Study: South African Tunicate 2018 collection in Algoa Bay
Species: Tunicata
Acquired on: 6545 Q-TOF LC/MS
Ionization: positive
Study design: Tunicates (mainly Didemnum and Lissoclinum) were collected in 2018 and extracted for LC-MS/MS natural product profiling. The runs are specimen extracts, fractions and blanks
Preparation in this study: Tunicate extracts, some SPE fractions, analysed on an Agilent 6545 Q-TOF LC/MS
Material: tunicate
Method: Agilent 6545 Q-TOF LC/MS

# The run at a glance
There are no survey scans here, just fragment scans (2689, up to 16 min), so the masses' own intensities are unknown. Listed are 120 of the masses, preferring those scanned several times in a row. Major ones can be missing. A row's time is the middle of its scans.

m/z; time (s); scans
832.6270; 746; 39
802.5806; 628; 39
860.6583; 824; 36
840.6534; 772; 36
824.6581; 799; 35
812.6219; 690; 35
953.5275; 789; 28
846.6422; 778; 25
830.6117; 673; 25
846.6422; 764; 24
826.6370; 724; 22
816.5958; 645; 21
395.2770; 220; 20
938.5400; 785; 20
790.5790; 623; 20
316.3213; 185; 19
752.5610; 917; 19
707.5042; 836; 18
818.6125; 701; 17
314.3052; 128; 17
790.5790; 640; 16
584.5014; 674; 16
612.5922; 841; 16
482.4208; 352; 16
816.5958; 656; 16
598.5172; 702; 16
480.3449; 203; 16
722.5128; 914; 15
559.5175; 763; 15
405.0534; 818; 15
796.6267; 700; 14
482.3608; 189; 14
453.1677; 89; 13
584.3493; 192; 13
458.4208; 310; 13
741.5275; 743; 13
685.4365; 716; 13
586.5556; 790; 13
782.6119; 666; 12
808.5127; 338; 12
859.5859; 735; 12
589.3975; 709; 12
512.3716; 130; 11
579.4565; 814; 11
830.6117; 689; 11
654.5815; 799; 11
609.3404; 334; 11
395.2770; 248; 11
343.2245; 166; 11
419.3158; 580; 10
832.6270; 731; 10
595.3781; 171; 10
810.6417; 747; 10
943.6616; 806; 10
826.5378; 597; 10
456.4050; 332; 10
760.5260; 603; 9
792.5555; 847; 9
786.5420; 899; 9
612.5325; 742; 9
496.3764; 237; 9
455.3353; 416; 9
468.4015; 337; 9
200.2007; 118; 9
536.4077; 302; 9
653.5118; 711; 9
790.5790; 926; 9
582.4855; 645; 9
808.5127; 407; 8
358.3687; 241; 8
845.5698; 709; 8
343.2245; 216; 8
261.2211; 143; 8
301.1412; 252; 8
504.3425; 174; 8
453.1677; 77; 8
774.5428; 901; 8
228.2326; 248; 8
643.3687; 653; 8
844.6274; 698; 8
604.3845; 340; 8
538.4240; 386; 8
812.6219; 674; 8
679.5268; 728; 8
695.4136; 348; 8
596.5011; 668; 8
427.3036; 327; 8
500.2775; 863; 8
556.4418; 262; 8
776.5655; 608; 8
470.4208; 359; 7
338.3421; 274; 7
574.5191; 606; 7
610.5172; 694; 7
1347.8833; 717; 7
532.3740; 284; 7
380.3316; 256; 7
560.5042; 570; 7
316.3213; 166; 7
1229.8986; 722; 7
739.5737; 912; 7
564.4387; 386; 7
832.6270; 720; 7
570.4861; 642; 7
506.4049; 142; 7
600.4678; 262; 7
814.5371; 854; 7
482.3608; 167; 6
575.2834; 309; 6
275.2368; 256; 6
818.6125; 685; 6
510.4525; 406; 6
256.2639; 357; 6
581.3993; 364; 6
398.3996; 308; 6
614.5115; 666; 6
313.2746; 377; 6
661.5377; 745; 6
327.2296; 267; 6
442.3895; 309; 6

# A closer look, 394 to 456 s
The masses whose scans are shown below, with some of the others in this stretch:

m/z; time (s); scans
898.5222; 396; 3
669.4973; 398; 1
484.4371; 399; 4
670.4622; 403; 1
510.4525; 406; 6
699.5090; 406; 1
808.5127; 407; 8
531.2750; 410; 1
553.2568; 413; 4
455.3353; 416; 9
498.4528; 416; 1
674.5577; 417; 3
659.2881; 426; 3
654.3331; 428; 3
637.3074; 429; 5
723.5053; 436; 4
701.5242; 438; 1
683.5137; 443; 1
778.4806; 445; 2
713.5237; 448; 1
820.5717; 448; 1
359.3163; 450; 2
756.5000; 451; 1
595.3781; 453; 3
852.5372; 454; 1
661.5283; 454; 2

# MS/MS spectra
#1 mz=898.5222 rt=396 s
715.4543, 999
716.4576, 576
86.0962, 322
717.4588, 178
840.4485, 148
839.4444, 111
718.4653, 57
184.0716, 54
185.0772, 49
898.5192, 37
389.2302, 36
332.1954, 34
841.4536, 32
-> C48H78NNaO11P+; most likely C48H78NO11P as [M+Na]+. No structure assigned. Estimated probability 0.85.
Peak formulas, by exact mass:
898.5192 C48H78NNaO11P+ precursor
839.4444 C45H69NaO11P+ loss of C3H9N
86.0962 C5H12N+

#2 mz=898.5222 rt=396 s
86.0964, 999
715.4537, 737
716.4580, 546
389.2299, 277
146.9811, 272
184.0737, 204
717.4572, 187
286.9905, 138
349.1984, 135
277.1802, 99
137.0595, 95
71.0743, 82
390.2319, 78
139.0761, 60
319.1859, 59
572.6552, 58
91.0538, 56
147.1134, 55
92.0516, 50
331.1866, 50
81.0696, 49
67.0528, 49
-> C48H78NNaO11P+; most likely C48H78NO11P as [M+Na]+. No structure assigned. Estimated probability 0.91.
Peak formulas, by exact mass:
349.1984 C18H30NaO5+
277.1802 C17H25O3+
146.9811 C2H5NaO4P+
139.0761 C8H11O2+
137.0595 C8H9O2+
91.0538 C7H7+
86.0964 C5H12N+
81.0696 C6H9+

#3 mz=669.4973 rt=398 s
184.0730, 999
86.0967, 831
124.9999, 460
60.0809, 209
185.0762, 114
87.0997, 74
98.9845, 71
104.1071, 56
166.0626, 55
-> [M+H]+ of SM 32:4;O2, C37H69N2O6P. Estimated probability 0.91.
Peak formulas, by exact mass:
166.0626 C5H13NO3P+
124.9999 C2H6O4P+
104.1071 C5H14NO+
98.9845 H4O4P+
86.0967 C5H12N+
60.0809 C3H10N+

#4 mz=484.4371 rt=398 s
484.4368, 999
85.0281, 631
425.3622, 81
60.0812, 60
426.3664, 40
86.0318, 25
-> CAR 22:0, C29H57NO4, [M+H]+; acylcarnitine by its class-specific fragments.
Peak formulas, by exact mass:
484.4368 C29H58NO4+ precursor
425.3622 C26H49O4+ loss of C3H9N
85.0281 C4H5O2+
60.0812 C3H10N+

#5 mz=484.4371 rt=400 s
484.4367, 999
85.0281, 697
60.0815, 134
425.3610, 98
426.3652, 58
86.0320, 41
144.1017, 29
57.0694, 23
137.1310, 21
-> CAR 22:0, C29H57NO4, [M+H]+; acylcarnitine by its class-specific fragments. The spectrum gives chain length, not branching or attachment site.
Peak formulas, by exact mass:
484.4367 C29H58NO4+ precursor
425.3610 C26H49O4+ loss of C3H9N
144.1017 C7H14NO2+
85.0281 C4H5O2+
60.0815 C3H10N+

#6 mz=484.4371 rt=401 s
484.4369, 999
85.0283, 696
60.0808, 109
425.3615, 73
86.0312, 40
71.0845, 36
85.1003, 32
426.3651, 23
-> [M+H]+ of CAR 22:0, C29H57NO4 (rule-based lipid annotation). The spectrum gives chain length, not branching or attachment site.
Peak formulas, by exact mass:
484.4369 C29H58NO4+ precursor
425.3615 C26H49O4+ loss of C3H9N
85.1003 C6H13+
85.0283 C4H5O2+
60.0808 C3H10N+

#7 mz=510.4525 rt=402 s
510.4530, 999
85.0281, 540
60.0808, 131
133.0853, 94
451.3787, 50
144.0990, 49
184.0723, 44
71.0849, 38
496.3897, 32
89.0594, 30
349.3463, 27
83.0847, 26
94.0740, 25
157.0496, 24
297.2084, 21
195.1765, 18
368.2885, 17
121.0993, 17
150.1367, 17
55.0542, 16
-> Lipid: CAR 24:1 (C31H59NO4, [M+H]+).
Peak formulas, by exact mass:
510.4530 C31H60NO4+ precursor
451.3787 C28H51O4+ loss of C3H9N
349.3463 C24H45O+ loss of C7H15NO3
157.0496 C7H9O4+
85.0281 C4H5O2+
83.0847 C6H11+
71.0849 C5H11+
60.0808 C3H10N+

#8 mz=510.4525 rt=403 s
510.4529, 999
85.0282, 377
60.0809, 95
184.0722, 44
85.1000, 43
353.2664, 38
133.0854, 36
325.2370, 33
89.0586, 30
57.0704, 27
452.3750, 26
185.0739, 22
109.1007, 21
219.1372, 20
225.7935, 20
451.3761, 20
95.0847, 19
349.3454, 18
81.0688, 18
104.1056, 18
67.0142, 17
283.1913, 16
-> [M+H]+ of CAR 24:1, C31H59NO4 (rule-based lipid annotation).
Peak formulas, by exact mass:
510.4529 C31H60NO4+ precursor
452.3750 C27H50NO4+ loss of C4H10
451.3761 C28H51O4+ loss of C3H9N
353.2664 C21H37O4+ loss of C10H23N
349.3454 C24H45O+ loss of C7H15NO3
325.2370 C19H33O4+ loss of C12H27N
283.1913 C16H27O4+
219.1372 C14H19O2+
109.1007 C8H13+
95.0847 C7H11+
85.0282 C4H5O2+
81.0688 C6H9+
60.0809 C3H10N+
57.0704 C4H9+

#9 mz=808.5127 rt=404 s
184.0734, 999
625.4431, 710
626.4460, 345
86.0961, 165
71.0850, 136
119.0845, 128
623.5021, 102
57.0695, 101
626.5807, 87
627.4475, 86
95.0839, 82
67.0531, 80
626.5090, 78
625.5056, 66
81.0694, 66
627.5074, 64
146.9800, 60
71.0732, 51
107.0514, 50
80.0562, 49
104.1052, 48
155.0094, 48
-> Best ion formula, uncertain: C44H75NO10P+. Estimated probability 0.65.
Peak formulas, by exact mass:
625.5056 C37H69O7+ loss of C7H6NO3P
155.0094 C3H8O5P+
119.0845 C9H11+
86.0961 C5H12N+
81.0694 C6H9+
71.0850 C5H11+
57.0695 C4H9+

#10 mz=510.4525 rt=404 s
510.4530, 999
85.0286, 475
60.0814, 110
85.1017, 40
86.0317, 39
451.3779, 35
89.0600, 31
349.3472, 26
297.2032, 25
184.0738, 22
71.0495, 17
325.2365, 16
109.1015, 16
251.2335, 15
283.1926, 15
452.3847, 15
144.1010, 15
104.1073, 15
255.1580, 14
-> Level 3: CAR 24:1 | C31H59NO4 | [M+H]+.
Peak formulas, by exact mass:
510.4530 C31H60NO4+ precursor
451.3779 C28H51O4+ loss of C3H9N
349.3472 C24H45O+ loss of C7H15NO3
85.1017 C6H13+
85.0286 C4H5O2+
60.0814 C3H10N+

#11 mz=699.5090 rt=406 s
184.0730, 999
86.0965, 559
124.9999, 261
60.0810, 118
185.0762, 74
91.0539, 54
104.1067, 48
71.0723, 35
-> Probably LPC 30:5, C38H68NO7P, as [M+NH4]+. A better scan would help confirm this. Estimated probability 0.72.
Peak formulas, by exact mass:
124.9999 C2H6O4P+
104.1067 C5H14NO+
91.0539 C7H7+
86.0965 C5H12N+
60.0810 C3H10N+

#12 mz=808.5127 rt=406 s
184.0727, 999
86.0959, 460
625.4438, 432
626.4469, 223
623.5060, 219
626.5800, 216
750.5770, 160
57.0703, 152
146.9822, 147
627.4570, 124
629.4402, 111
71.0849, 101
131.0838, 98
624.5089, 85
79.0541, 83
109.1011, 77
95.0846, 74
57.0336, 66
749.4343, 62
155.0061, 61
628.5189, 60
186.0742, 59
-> Best ion formula, uncertain: C44H75NO10P+. Estimated probability 0.65.
Peak formulas, by exact mass:
749.4343 C41H66O10P+ loss of C3H9N
627.4570 C32H68O9P+ loss of C12H7NO
109.1011 C8H13+
95.0846 C7H11+
86.0959 C5H12N+
79.0541 C6H7+
71.0849 C5H11+
57.0703 C4H9+
57.0336 C3H5O+

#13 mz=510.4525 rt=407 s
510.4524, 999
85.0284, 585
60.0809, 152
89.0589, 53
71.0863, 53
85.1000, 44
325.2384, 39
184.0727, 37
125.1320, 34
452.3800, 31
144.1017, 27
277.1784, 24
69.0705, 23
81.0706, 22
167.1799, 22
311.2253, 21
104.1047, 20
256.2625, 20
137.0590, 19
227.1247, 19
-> The ion is C31H60NO4+. Estimated probability 0.98.
Peak formulas, by exact mass:
510.4524 C31H60NO4+ precursor
325.2384 C19H33O4+ loss of C12H27N
277.1784 C17H25O3+
144.1017 C7H14NO2+
125.1320 C9H17+
85.0284 C4H5O2+
71.0863 C5H11+
60.0809 C3H10N+

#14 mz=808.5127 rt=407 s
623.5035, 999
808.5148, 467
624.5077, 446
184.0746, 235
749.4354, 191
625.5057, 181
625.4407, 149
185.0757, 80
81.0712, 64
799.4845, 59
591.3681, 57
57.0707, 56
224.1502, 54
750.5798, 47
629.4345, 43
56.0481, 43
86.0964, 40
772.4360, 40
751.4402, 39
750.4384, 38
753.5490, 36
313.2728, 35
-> phosphatidylserine; PS 38:6; C44H74NO10P; [M+H]+. Only the total of carbons and double bonds is known.
Peak formulas, by exact mass:
808.5148 C44H75NO10P+ precursor
749.4354 C41H66O10P+ loss of C3H9N
629.4345 C38H62O5P+ loss of C6H13NO5
224.1502 C9H22NO5+
57.0707 C4H9+

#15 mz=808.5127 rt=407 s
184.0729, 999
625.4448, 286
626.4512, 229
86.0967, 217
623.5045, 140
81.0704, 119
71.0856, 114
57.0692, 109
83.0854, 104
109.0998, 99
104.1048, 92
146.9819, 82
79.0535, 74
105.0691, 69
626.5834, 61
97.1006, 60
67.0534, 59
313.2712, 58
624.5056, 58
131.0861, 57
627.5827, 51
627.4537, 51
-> Best ion formula, uncertain: C44H75NO10P+. Estimated probability 0.65.
Peak formulas, by exact mass:
623.5045 C41H67O4+ loss of C3H8NO6P
131.0861 C10H11+
105.0691 C8H9+
97.1006 C7H13+
86.0967 C5H12N+
83.0854 C6H11+
81.0704 C6H9+
79.0535 C6H7+
71.0856 C5H11+
67.0534 C5H7+
57.0692 C4H9+

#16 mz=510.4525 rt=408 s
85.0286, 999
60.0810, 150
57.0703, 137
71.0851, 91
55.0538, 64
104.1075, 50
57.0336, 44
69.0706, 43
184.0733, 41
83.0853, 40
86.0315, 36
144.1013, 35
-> The ion is C31H60NO4+. Estimated probability 0.98.
Peak formulas, by exact mass:
104.1075 C5H14NO+
85.0286 C4H5O2+
83.0853 C6H11+
71.0851 C5H11+
69.0706 C5H9+
60.0810 C3H10N+
57.0703 C4H9+
57.0336 C3H5O+
55.0538 C4H7+

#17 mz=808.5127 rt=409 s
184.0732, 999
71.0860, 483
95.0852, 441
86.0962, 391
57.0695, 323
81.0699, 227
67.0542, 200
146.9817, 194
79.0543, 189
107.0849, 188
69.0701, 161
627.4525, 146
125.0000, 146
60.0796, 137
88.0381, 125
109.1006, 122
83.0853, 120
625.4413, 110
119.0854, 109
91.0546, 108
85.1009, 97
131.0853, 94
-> Probably PS 38:6, C44H74NO10P, as [M+H]+. Estimated probability 0.75.
Peak formulas, by exact mass:
627.4525 C39H64O4P+ loss of C5H11NO6
625.4413 C32H66O9P+ loss of C12H9NO
131.0853 C10H11+
125.0000 C2H6O4P+
119.0854 C9H11+
109.1006 C8H13+
107.0849 C8H11+
95.0852 C7H11+
91.0546 C7H7+
86.0962 C5H12N+
85.1009 C6H13+
83.0853 C6H11+
81.0699 C6H9+
79.0543 C6H7+
71.0860 C5H11+
69.0701 C5H9+
67.0542 C5H7+
57.0695 C4H9+

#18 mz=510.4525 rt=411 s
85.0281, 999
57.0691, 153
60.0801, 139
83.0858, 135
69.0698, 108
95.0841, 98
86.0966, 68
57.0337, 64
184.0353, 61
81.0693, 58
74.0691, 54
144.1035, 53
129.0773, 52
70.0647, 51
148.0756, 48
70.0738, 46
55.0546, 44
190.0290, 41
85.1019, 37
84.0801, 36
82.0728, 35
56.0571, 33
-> The ion is C31H60NO4+. Estimated probability 0.98.
Peak formulas, by exact mass:
148.0756 C9H10NO+
86.0966 C5H12N+
85.0281 C4H5O2+
83.0858 C6H11+
81.0693 C6H9+
70.0647 C4H8N+
69.0698 C5H9+
60.0801 C3H10N+
57.0691 C4H9+
57.0337 C3H5O+
55.0546 C4H7+

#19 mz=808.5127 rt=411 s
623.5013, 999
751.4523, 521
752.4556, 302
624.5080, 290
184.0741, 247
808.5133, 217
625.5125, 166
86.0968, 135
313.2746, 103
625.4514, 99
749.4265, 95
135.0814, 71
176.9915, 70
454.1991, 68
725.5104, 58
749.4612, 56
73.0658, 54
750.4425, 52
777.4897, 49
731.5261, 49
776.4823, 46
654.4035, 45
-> Fragments are those of a phosphatidylserine. Mass fits PS 38:6, C44H74NO10P, as [M+H]+.
Peak formulas, by exact mass:
808.5133 C44H75NO10P+ precursor
776.4823 C43H71NO9P+ loss of CH4O
751.4523 C41H68O10P+ loss of C3H7N
725.5104 C41H74O8P+ loss of C3HNO2
454.1991 C22H33NO7P+
313.2746 C19H37O3+

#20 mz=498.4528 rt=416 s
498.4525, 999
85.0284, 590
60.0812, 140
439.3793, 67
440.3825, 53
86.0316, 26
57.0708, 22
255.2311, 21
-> Lipid: CAR 23:0 (C30H59NO4, [M+H]+). Branching and the place of the chain on the backbone are not determined.
Peak formulas, by exact mass:
498.4525 C30H60NO4+ precursor
439.3793 C27H51O4+ loss of C3H9N
85.0284 C4H5O2+
60.0812 C3H10N+

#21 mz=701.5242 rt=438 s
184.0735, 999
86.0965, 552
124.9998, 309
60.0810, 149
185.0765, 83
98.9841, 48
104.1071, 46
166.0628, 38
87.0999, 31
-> A weak lead: PC O-30:4, C38H70NO7P, [M+NH4]+. Estimated probability 0.63.
Peak formulas, by exact mass:
124.9998 C2H6O4P+
104.1071 C5H14NO+
98.9841 H4O4P+
86.0965 C5H12N+
60.0810 C3H10N+

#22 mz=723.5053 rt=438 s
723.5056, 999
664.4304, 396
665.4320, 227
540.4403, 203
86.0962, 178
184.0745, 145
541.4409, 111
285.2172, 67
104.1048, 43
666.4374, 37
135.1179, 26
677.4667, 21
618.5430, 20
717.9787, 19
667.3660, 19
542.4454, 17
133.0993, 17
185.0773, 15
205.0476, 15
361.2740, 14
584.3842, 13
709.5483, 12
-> A weak lead: SM 33:3;O3, C38H73N2O7P, [M+Na]+. Estimated probability 0.68.
Peak formulas, by exact mass:
723.5056 C38H73N2NaO7P+ precursor
664.4304 C35H64NNaO7P+ loss of C3H9N
618.5430 C37H73NNaO4+ loss of CNO3P
86.0962 C5H12N+

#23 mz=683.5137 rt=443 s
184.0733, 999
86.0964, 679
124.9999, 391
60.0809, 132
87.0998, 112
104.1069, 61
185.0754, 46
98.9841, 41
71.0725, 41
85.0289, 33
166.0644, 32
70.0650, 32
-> A weak lead: SM 33:4;O2, C38H71N2O6P, [M+H]+. Estimated probability 0.65.
Peak formulas, by exact mass:
124.9999 C2H6O4P+
104.1069 C5H14NO+
98.9841 H4O4P+
86.0964 C5H12N+
60.0809 C3H10N+

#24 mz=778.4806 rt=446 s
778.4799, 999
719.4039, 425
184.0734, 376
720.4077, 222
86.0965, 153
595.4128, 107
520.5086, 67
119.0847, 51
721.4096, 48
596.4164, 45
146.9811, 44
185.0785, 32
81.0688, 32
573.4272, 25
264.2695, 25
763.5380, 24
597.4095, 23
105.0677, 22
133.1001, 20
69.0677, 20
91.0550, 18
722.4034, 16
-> Mass differences fit C3H9N to 719.4039. Small ions: 119.0847 C9H11+, 86.0965 C5H12N+.

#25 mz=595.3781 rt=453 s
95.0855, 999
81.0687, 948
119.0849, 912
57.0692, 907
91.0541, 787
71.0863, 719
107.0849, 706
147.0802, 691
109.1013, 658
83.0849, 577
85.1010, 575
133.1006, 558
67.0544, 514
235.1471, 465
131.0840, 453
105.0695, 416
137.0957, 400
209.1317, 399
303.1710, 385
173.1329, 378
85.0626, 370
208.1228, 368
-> Small ions: 173.1329 C13H17+, 133.1006 C10H13+, 119.0849 C9H11+, 109.1013 C8H13+, 107.0849 C8H11+, 105.0695 C8H9+, 95.0855 C7H11+, 91.0541 C7H7+, 85.1010 C6H13+, 83.0849 C6H11+, 71.0863 C5H11+, 67.0544 C5H7+, 57.0692 C4H9+.

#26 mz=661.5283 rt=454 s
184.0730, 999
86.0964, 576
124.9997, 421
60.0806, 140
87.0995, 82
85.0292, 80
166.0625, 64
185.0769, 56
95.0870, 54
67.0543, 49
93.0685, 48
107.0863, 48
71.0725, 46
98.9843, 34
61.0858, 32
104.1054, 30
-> Level 3: SM 31:1;O2 | C36H73N2O6P | [M+H]+. Sum composition; the individual chains are not resolved.
Peak formulas, by exact mass:
166.0625 C5H13NO3P+
124.9997 C2H6O4P+
107.0863 C8H11+
86.0964 C5H12N+
85.0292 C4H5O2+
67.0543 C5H7+
60.0806 C3H10N+

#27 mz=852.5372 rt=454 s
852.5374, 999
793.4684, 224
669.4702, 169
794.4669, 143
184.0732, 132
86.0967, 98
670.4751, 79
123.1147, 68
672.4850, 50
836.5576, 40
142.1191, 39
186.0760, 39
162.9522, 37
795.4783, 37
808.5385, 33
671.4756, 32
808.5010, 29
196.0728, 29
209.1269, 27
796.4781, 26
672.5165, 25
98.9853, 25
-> Best ion formula, uncertain: C44H80NNaO11P+. Estimated probability 0.61.
Candidates for C44H80NO11P [M+Na]+, with the chance of each:
p-isopge2-pc, CCCCCCCCCCCCCCCC(=O)OCC(COP(=O)([O-])OCC[N+](C)(C)C)OC(=O)CCCC=CCC1C(=O)CC(O)C1C=CC(O)CCCCC: 0.14
CCCCCCCCCCCCCCCC(=O)OCC(COP(=O)([O-])OCC[N+](C)(C)C)OC(=O)CCCC=CCC(C(C)=O)C(C=O)C=CC(O)CCCCC: 0.03
CCCCCCCCCCCCCCCC(=O)OCC(COP(=O)([O-])OCC[N+](C)(C)C)OC(=O)CCCC=CCC1C2CC(OO2)C1C=CC(O)CCCCC: 0.03
CCCCCCCCCCCCCCCC(=O)OCC(COP(=O)([O-])OCC[N+](C)(C)C)OC(=O)CCCC=CCC(C=O)C(C=CC(O)CCCCC)C(C)=O: 0.03
something else: 0.77
Peak formulas, by exact mass:
852.5374 C44H80NNaO11P+ precursor
795.4783 C41H73NaO11P+ loss of C3H7N
794.4669 C41H72NaO11P+•
86.0967 C5H12N+

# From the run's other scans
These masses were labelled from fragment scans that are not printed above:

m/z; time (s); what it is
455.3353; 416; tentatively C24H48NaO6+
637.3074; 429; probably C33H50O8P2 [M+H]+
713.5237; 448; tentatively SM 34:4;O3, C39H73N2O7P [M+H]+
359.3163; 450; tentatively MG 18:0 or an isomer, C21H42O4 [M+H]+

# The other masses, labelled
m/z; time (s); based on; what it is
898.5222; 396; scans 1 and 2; probably C48H78NO11P [M+Na]+
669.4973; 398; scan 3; SM 32:4;O2, C37H69N2O6P [M+H]+
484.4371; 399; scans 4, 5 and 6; CAR 22:0, C29H57NO4 [M+H]+
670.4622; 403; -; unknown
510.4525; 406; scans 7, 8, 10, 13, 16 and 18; CAR 24:1, C31H59NO4 [M+H]+
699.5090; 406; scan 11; likely LPC 30:5, C38H68NO7P [M+NH4]+
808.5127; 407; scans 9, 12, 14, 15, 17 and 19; PS 38:6, C44H74NO10P [M+H]+
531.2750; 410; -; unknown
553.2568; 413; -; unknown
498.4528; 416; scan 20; CAR 23:0, C30H59NO4 [M+H]+
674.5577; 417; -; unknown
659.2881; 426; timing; probably [M+Na]+ of the molecule that gives 637.3074 (C33H50O8P2)
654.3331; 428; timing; probably [M+NH4]+ of the molecule that gives 637.3074 (C33H50O8P2)
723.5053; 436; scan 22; tentatively SM 33:3;O3, C38H73N2O7P [M+Na]+
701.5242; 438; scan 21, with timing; tentatively PC O-30:4, C38H70NO7P [M+NH4]+, though it may just be [M+H]+ of the molecule that gives 723.5053 (tentatively SM 33:3;O3)
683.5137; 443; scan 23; tentatively SM 33:4;O2, C38H71N2O6P [M+H]+
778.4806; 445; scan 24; unknown
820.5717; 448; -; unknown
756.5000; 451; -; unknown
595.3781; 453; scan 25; unknown
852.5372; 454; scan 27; tentatively C44H80NNaO11P+
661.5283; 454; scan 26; SM 31:1;O2, C36H73N2O6P [M+H]+

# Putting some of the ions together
- At 429 s, 3 masses probably come from one molecule, C33H50O8P2: 637.3074 [M+H]+, 659.2881 [M+Na]+ and 654.3331 [M+NH4]+.